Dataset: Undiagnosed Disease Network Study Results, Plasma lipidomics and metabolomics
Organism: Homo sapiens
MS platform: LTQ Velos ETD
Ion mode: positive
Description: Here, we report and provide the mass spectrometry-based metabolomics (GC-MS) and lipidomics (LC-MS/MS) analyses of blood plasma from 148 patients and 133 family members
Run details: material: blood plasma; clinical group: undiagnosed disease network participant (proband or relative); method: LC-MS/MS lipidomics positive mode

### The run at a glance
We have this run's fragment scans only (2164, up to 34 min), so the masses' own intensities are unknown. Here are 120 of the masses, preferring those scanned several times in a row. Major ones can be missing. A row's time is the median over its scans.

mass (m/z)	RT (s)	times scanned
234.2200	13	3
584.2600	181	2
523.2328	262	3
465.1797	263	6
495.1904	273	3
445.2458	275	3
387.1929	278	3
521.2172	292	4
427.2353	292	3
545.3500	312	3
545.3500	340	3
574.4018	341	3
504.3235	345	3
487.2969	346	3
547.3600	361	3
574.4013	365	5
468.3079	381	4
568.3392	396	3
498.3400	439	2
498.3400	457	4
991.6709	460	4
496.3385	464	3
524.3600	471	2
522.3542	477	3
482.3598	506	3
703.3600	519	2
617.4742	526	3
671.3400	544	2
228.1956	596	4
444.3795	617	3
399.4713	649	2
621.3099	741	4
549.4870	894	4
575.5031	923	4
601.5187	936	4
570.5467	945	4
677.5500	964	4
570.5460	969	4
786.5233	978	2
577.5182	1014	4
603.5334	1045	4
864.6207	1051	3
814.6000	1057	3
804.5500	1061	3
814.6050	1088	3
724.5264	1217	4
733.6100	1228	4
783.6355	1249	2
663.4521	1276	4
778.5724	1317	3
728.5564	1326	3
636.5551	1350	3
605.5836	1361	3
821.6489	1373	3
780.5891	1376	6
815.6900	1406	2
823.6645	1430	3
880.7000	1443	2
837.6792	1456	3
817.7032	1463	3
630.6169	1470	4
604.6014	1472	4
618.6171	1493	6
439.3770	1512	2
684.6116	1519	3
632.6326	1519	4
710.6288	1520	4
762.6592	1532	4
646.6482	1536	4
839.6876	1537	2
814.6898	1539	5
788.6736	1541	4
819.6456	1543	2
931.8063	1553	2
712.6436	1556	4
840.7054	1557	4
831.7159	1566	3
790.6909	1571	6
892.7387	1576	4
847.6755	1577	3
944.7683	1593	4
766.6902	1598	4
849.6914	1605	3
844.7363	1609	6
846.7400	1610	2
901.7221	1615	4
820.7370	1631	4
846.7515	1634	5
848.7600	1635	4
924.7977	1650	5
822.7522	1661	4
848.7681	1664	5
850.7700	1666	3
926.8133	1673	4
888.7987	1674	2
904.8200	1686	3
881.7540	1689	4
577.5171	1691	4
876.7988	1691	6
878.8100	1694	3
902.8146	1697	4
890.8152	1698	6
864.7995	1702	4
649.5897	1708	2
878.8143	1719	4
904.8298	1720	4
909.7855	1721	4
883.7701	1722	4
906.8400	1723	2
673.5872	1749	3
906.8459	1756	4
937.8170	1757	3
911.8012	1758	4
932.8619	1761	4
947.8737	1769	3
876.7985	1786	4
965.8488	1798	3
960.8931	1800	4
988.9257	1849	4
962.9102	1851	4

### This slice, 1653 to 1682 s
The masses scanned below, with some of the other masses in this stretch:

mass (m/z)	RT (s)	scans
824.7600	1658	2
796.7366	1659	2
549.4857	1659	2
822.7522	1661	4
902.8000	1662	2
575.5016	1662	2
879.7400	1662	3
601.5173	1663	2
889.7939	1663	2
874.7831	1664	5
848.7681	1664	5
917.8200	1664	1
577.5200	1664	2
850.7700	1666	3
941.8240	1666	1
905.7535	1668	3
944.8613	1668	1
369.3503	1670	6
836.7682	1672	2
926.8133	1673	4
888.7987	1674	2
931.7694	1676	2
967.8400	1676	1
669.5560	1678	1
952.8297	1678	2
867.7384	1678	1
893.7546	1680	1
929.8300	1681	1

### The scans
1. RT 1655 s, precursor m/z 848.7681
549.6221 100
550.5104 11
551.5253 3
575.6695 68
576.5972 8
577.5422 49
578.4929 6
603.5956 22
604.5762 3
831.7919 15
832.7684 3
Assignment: Best ion formula, uncertain: C53H102NO6+.

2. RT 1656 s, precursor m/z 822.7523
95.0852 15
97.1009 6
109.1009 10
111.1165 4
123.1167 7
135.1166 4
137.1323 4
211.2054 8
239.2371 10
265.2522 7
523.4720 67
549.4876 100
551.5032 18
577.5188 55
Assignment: [M+NH4]+ of TG 48:1, C51H96O6 (rule-based lipid annotation).
Assigned peaks: 95.0852 C7H11+; 97.1009 C7H13+; 109.1009 C8H13+; 111.1165 C8H15+; 123.1167 C9H15+; 135.1166 C10H15+; 137.1323 C10H17+; 211.2054 C14H27O+; 239.2371 C16H31O+; 265.2522 C18H33O+; 523.4720 C33H63O4+; 549.4876 C35H65O4+; 551.5032 C35H67O4+; 577.5188 C37H69O4+

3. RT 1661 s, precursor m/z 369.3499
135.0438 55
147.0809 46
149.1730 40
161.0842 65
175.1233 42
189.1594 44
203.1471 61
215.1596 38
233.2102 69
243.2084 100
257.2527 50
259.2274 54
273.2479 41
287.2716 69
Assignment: Ion formula C27H45+; adduct and structure open. This scan alone may not settle the call. Much of the strong signal is not assigned to this ion.

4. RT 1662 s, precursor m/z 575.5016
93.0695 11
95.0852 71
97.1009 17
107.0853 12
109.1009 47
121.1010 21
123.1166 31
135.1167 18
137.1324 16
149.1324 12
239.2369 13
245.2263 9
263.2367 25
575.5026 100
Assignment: Ion formula C37H67O4+; adduct and structure open. Class: Glycerolipids.
Assigned peaks: 93.0695 C7H9+; 95.0852 C7H11+; 97.1009 C7H13+; 107.0853 C8H11+; 109.1009 C8H13+; 121.1010 C9H13+; 123.1166 C9H15+; 135.1167 C10H15+; 137.1324 C10H17+; 149.1324 C11H17+; 239.2369 C16H31O+; 245.2263 C18H29+; 263.2367 C18H31O+; 575.5026 precursor

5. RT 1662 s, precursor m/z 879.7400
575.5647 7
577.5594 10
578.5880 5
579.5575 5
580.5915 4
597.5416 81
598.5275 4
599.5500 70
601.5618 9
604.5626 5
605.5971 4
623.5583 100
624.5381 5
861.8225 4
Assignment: C55H100NaO6+; most likely C55H100O6 as [M+Na]+. No structure assigned. Class: Glycerolipids. This scan alone may not settle the call.

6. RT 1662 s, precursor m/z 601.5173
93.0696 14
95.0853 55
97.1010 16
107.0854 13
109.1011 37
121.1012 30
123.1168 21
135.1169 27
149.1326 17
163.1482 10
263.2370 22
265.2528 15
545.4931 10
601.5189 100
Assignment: Best ion formula, uncertain: C39H69O4+.
Assigned peaks: 93.0696 C7H9+; 95.0853 C7H11+; 97.1010 C7H13+; 107.0854 C8H11+; 109.1011 C8H13+; 121.1012 C9H13+; 123.1168 C9H15+; 135.1169 C10H15+; 149.1326 C11H17+; 163.1482 C12H19+; 263.2370 C18H31O+; 265.2528 C18H33O+; 545.4931 C36H65O3+ (loss of C3H4O); 601.5189 precursor

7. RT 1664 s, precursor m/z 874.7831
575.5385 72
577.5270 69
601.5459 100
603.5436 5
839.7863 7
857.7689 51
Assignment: Comes out with scan 5, and the two masses fit one molecule, C55H100O6, as [M+Na]+ there and [M+NH4]+ here. The ion is then C55H104NO6+.

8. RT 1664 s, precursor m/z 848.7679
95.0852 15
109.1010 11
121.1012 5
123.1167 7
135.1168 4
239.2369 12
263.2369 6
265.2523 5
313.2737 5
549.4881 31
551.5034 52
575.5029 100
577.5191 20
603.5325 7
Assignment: triacylglycerol; TG 50:2; C53H98O6; [M+NH4]+.
Assigned peaks: 95.0852 C7H11+; 109.1010 C8H13+; 121.1012 C9H13+; 123.1167 C9H15+; 135.1168 C10H15+; 239.2369 C16H31O+; 263.2369 C18H31O+; 265.2523 C18H33O+; 313.2737 C19H37O3+; 549.4881 C35H65O4+; 551.5034 C35H67O4+; 575.5029 C37H67O4+; 577.5191 C37H69O4+; 603.5325 C39H71O4+

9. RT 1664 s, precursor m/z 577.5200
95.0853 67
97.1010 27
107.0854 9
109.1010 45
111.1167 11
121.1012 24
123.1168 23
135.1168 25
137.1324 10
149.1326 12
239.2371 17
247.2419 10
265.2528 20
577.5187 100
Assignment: Ion formula C37H69O4+; adduct and structure open. Class: Glycerolipids.
Assigned peaks: 95.0853 C7H11+; 97.1010 C7H13+; 107.0854 C8H11+; 109.1010 C8H13+; 111.1167 C8H15+; 121.1012 C9H13+; 123.1168 C9H15+; 135.1168 C10H15+; 137.1324 C10H17+; 149.1326 C11H17+; 239.2371 C16H31O+; 247.2419 C18H31+; 265.2528 C18H33O+; 577.5187 precursor

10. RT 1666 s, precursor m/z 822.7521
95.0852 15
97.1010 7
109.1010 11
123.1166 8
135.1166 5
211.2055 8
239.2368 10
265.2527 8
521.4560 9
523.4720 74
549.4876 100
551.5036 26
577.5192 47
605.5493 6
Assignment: [M+NH4]+ of TG 48:1, C51H96O6 (rule-based lipid annotation).
Assigned peaks: 95.0852 C7H11+; 97.1010 C7H13+; 109.1010 C8H13+; 123.1166 C9H15+; 135.1166 C10H15+; 211.2055 C14H27O+; 239.2368 C16H31O+; 265.2527 C18H33O+; 521.4560 C33H61O4+; 523.4720 C33H63O4+; 549.4876 C35H65O4+; 551.5036 C35H67O4+; 577.5192 C37H69O4+; 605.5493 C39H73O4+

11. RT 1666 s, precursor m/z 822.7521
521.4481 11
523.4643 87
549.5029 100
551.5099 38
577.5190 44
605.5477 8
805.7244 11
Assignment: Best ion formula, uncertain: C51H100NO6+. This scan alone may not settle the call.

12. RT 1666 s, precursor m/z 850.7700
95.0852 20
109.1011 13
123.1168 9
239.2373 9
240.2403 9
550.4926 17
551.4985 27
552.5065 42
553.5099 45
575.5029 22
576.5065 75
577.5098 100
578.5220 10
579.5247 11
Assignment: By mass alone: 123.1168 C9H15+, 109.1011 C8H13+, 95.0852 C7H11+. No formula scored well. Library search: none.

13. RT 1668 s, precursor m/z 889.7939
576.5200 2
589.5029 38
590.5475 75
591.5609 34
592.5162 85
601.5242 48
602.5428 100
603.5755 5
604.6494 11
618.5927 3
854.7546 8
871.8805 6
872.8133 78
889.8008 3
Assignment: Best ion formula, uncertain: C55H105N2O6+. This ion alone may not settle the call.

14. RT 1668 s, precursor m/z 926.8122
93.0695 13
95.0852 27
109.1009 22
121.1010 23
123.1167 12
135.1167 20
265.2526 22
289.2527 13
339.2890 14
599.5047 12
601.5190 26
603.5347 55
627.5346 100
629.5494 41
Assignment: Lipid: TG 56:5 (C59H104O6, [M+NH4]+).
Assigned peaks: 93.0695 C7H9+; 95.0852 C7H11+; 109.1009 C8H13+; 121.1010 C9H13+; 123.1167 C9H15+; 135.1167 C10H15+; 265.2526 C18H33O+; 289.2527 C20H33O+; 339.2890 C21H39O3+; 599.5047 C39H67O4+; 601.5190 C39H69O4+; 603.5347 C39H71O4+; 627.5346 C41H71O4+; 629.5494 C41H73O4+

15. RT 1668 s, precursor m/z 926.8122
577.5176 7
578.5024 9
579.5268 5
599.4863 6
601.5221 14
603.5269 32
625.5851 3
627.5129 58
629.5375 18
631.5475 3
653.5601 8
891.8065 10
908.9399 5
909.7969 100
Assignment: Ion formula C59H108NO6+; adduct and structure open. This scan alone may not settle the call.

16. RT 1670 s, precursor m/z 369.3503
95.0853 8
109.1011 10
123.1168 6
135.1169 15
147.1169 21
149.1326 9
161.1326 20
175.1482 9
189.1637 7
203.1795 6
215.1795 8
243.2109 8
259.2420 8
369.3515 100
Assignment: Ion formula C27H45+; adduct and structure open. Class: Steroids and steroid derivatives.
Assigned peaks: 95.0853 C7H11+; 109.1011 C8H13+; 123.1168 C9H15+; 135.1169 C10H15+; 147.1169 C11H15+; 149.1326 C11H17+; 161.1326 C12H17+; 175.1482 C13H19+; 189.1637 C14H21+; 203.1795 C15H23+; 215.1795 C16H23+; 243.2109 C18H27+; 259.2420 C19H31+; 369.3515 precursor

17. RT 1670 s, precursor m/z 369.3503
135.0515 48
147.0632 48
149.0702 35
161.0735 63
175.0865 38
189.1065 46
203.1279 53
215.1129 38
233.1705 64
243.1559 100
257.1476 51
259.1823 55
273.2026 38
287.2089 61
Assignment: Ion formula C27H45+; adduct and structure open. This scan alone may not settle the call. Much of the strong signal is not assigned to this ion.

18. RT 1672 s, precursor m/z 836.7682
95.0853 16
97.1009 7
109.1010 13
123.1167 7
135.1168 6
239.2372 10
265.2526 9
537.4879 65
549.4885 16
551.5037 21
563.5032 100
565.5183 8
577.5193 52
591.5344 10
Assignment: [M+NH4]+ of TG 49:1, C52H98O6 (rule-based lipid annotation). Sum composition; the individual chains are not resolved.
Assigned peaks: 95.0853 C7H11+; 97.1009 C7H13+; 109.1010 C8H13+; 123.1167 C9H15+; 135.1168 C10H15+; 239.2372 C16H31O+; 265.2526 C18H33O+; 537.4879 C34H65O4+; 549.4885 C35H65O4+; 551.5037 C35H67O4+; 563.5032 C36H67O4+; 565.5183 C36H69O4+; 577.5193 C37H69O4+; 591.5344 C38H71O4+

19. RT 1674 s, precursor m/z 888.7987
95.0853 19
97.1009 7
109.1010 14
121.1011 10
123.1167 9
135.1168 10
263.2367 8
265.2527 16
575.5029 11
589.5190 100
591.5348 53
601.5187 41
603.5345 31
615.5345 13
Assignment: [M+NH4]+ of TG 53:3, C56H102O6 (rule-based lipid annotation).
Assigned peaks: 95.0853 C7H11+; 97.1009 C7H13+; 109.1010 C8H13+; 121.1011 C9H13+; 123.1167 C9H15+; 135.1168 C10H15+; 263.2367 C18H31O+; 265.2527 C18H33O+; 575.5029 C37H67O4+; 589.5190 C38H69O4+; 591.5348 C38H71O4+; 601.5187 C39H69O4+; 603.5345 C39H71O4+; 615.5345 C40H71O4+

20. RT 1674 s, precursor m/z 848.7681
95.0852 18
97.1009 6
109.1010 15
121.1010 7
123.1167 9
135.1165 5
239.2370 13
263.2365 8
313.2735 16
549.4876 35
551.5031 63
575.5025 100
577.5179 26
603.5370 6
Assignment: triacylglycerol; TG 50:2; C53H98O6; [M+NH4]+. Only the total of carbons and double bonds is known.
Assigned peaks: 95.0852 C7H11+; 97.1009 C7H13+; 109.1010 C8H13+; 121.1010 C9H13+; 123.1167 C9H15+; 135.1165 C10H15+; 239.2370 C16H31O+; 263.2365 C18H31O+; 313.2735 C19H37O3+; 549.4876 C35H65O4+; 551.5031 C35H67O4+; 575.5025 C37H67O4+; 577.5179 C37H69O4+

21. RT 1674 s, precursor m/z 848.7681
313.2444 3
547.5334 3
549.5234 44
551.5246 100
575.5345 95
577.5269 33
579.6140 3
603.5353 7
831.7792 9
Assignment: Ion formula C53H102NO6+; adduct and structure open. This scan alone may not settle the call.
Assigned peaks: 549.5234 C36H69O3+; 603.5353 C39H71O4+

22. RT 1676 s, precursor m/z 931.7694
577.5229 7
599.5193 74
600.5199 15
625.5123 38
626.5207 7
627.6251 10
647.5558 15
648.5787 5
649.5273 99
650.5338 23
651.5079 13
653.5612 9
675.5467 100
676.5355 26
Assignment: Comes out with scan 14, and together they fit one molecule, C59H104O6, as [M+NH4]+ there and [M+Na]+ here. The ion is then C59H104NaO6+.

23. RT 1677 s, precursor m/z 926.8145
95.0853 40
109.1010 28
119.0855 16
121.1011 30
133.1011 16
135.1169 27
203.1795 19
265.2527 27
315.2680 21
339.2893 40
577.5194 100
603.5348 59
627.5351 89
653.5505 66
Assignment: Lipid: TG 56:5 (C59H104O6, [M+NH4]+).
Assigned peaks: 95.0853 C7H11+; 109.1010 C8H13+; 119.0855 C9H11+; 121.1011 C9H13+; 133.1011 C10H13+; 135.1169 C10H15+; 203.1795 C15H23+; 265.2527 C18H33O+; 315.2680 C22H35O+; 339.2893 C21H39O3+; 577.5194 C37H69O4+; 603.5348 C39H71O4+; 627.5351 C41H71O4+; 653.5505 C43H73O4+

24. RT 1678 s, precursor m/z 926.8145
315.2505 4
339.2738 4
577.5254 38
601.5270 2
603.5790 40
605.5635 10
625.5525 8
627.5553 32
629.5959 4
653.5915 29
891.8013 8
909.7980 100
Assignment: Best ion formula, uncertain: C59H108NO6+. This scan alone may not settle the call.

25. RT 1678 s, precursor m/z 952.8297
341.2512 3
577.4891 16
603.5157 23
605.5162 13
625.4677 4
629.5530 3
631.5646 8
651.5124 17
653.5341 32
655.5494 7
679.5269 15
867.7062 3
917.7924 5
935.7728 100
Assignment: Ion formula C61H110NO6+; adduct and structure open. Much of the strong signal is not assigned to this ion.

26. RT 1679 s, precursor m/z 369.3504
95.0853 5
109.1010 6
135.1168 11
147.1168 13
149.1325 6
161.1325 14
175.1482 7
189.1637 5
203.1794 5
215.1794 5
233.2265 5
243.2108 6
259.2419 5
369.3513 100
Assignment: Ion formula C27H45+; adduct and structure open.
Assigned peaks: 95.0853 C7H11+; 109.1010 C8H13+; 135.1168 C10H15+; 147.1168 C11H15+; 149.1325 C11H17+; 161.1325 C12H17+; 175.1482 C13H19+; 189.1637 C14H21+; 203.1794 C15H23+; 215.1794 C16H23+; 233.2265 C17H29+; 243.2108 C18H27+; 259.2419 C19H31+; 369.3513 precursor

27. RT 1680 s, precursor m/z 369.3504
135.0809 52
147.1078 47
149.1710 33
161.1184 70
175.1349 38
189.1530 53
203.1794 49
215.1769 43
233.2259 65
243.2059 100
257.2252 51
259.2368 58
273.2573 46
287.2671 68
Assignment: Best ion formula, uncertain: C27H45+. This scan alone may not settle the call. Much of the strong signal is not assigned to this ion.

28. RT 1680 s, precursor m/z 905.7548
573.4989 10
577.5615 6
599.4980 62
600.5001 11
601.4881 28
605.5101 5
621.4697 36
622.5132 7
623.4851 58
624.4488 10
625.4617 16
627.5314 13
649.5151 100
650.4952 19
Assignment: Best ion formula, uncertain: C59H101O6+. This scan alone may not settle the call.

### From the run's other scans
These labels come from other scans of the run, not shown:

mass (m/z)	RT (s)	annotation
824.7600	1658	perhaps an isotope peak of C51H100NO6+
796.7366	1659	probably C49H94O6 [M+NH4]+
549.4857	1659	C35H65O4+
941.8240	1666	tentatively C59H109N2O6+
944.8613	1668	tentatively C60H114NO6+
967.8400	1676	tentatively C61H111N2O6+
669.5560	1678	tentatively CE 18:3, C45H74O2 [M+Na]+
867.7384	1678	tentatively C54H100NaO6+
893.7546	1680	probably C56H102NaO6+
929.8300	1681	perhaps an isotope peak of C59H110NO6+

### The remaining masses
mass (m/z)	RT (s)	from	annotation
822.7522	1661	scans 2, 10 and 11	TG 48:1, C51H96O6 [M+NH4]+
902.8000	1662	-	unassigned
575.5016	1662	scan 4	C37H67O4+
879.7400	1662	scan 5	probably C55H100O6 [M+Na]+
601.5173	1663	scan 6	tentatively C39H69O4+
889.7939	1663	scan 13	tentatively C55H105N2O6+
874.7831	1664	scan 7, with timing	probably [M+NH4]+ of the molecule that gives 879.7400 (C55H100O6)
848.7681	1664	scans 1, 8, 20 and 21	TG 50:2, C53H98O6 [M+NH4]+
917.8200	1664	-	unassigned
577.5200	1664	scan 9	C37H69O4+
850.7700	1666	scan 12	unassigned
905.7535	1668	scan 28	tentatively C59H101O6+
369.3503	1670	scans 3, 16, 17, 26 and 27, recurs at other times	probably C27H45+ (the spectrum may be mixed) (perhaps background, or a peak's tail)
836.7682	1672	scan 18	TG 49:1, C52H98O6 [M+NH4]+
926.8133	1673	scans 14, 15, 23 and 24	TG 56:5, C59H104O6 [M+NH4]+
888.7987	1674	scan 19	TG 53:3, C56H102O6 [M+NH4]+
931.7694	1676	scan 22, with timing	probably [M+Na]+ of the molecule that gives 926.8133 (TG 56:5)
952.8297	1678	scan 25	probably C61H110NO6+ (the spectrum may be mixed)

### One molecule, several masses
- At 1662 s, 2 masses probably come from one molecule, C55H100O6: 879.7400 [M+Na]+ and 874.7831 [M+NH4]+.
- At 1673 s, 2 masses probably come from one molecule, TG 56:5 (C59H104O6): 926.8133 [M+NH4]+ and 931.7694 [M+Na]+.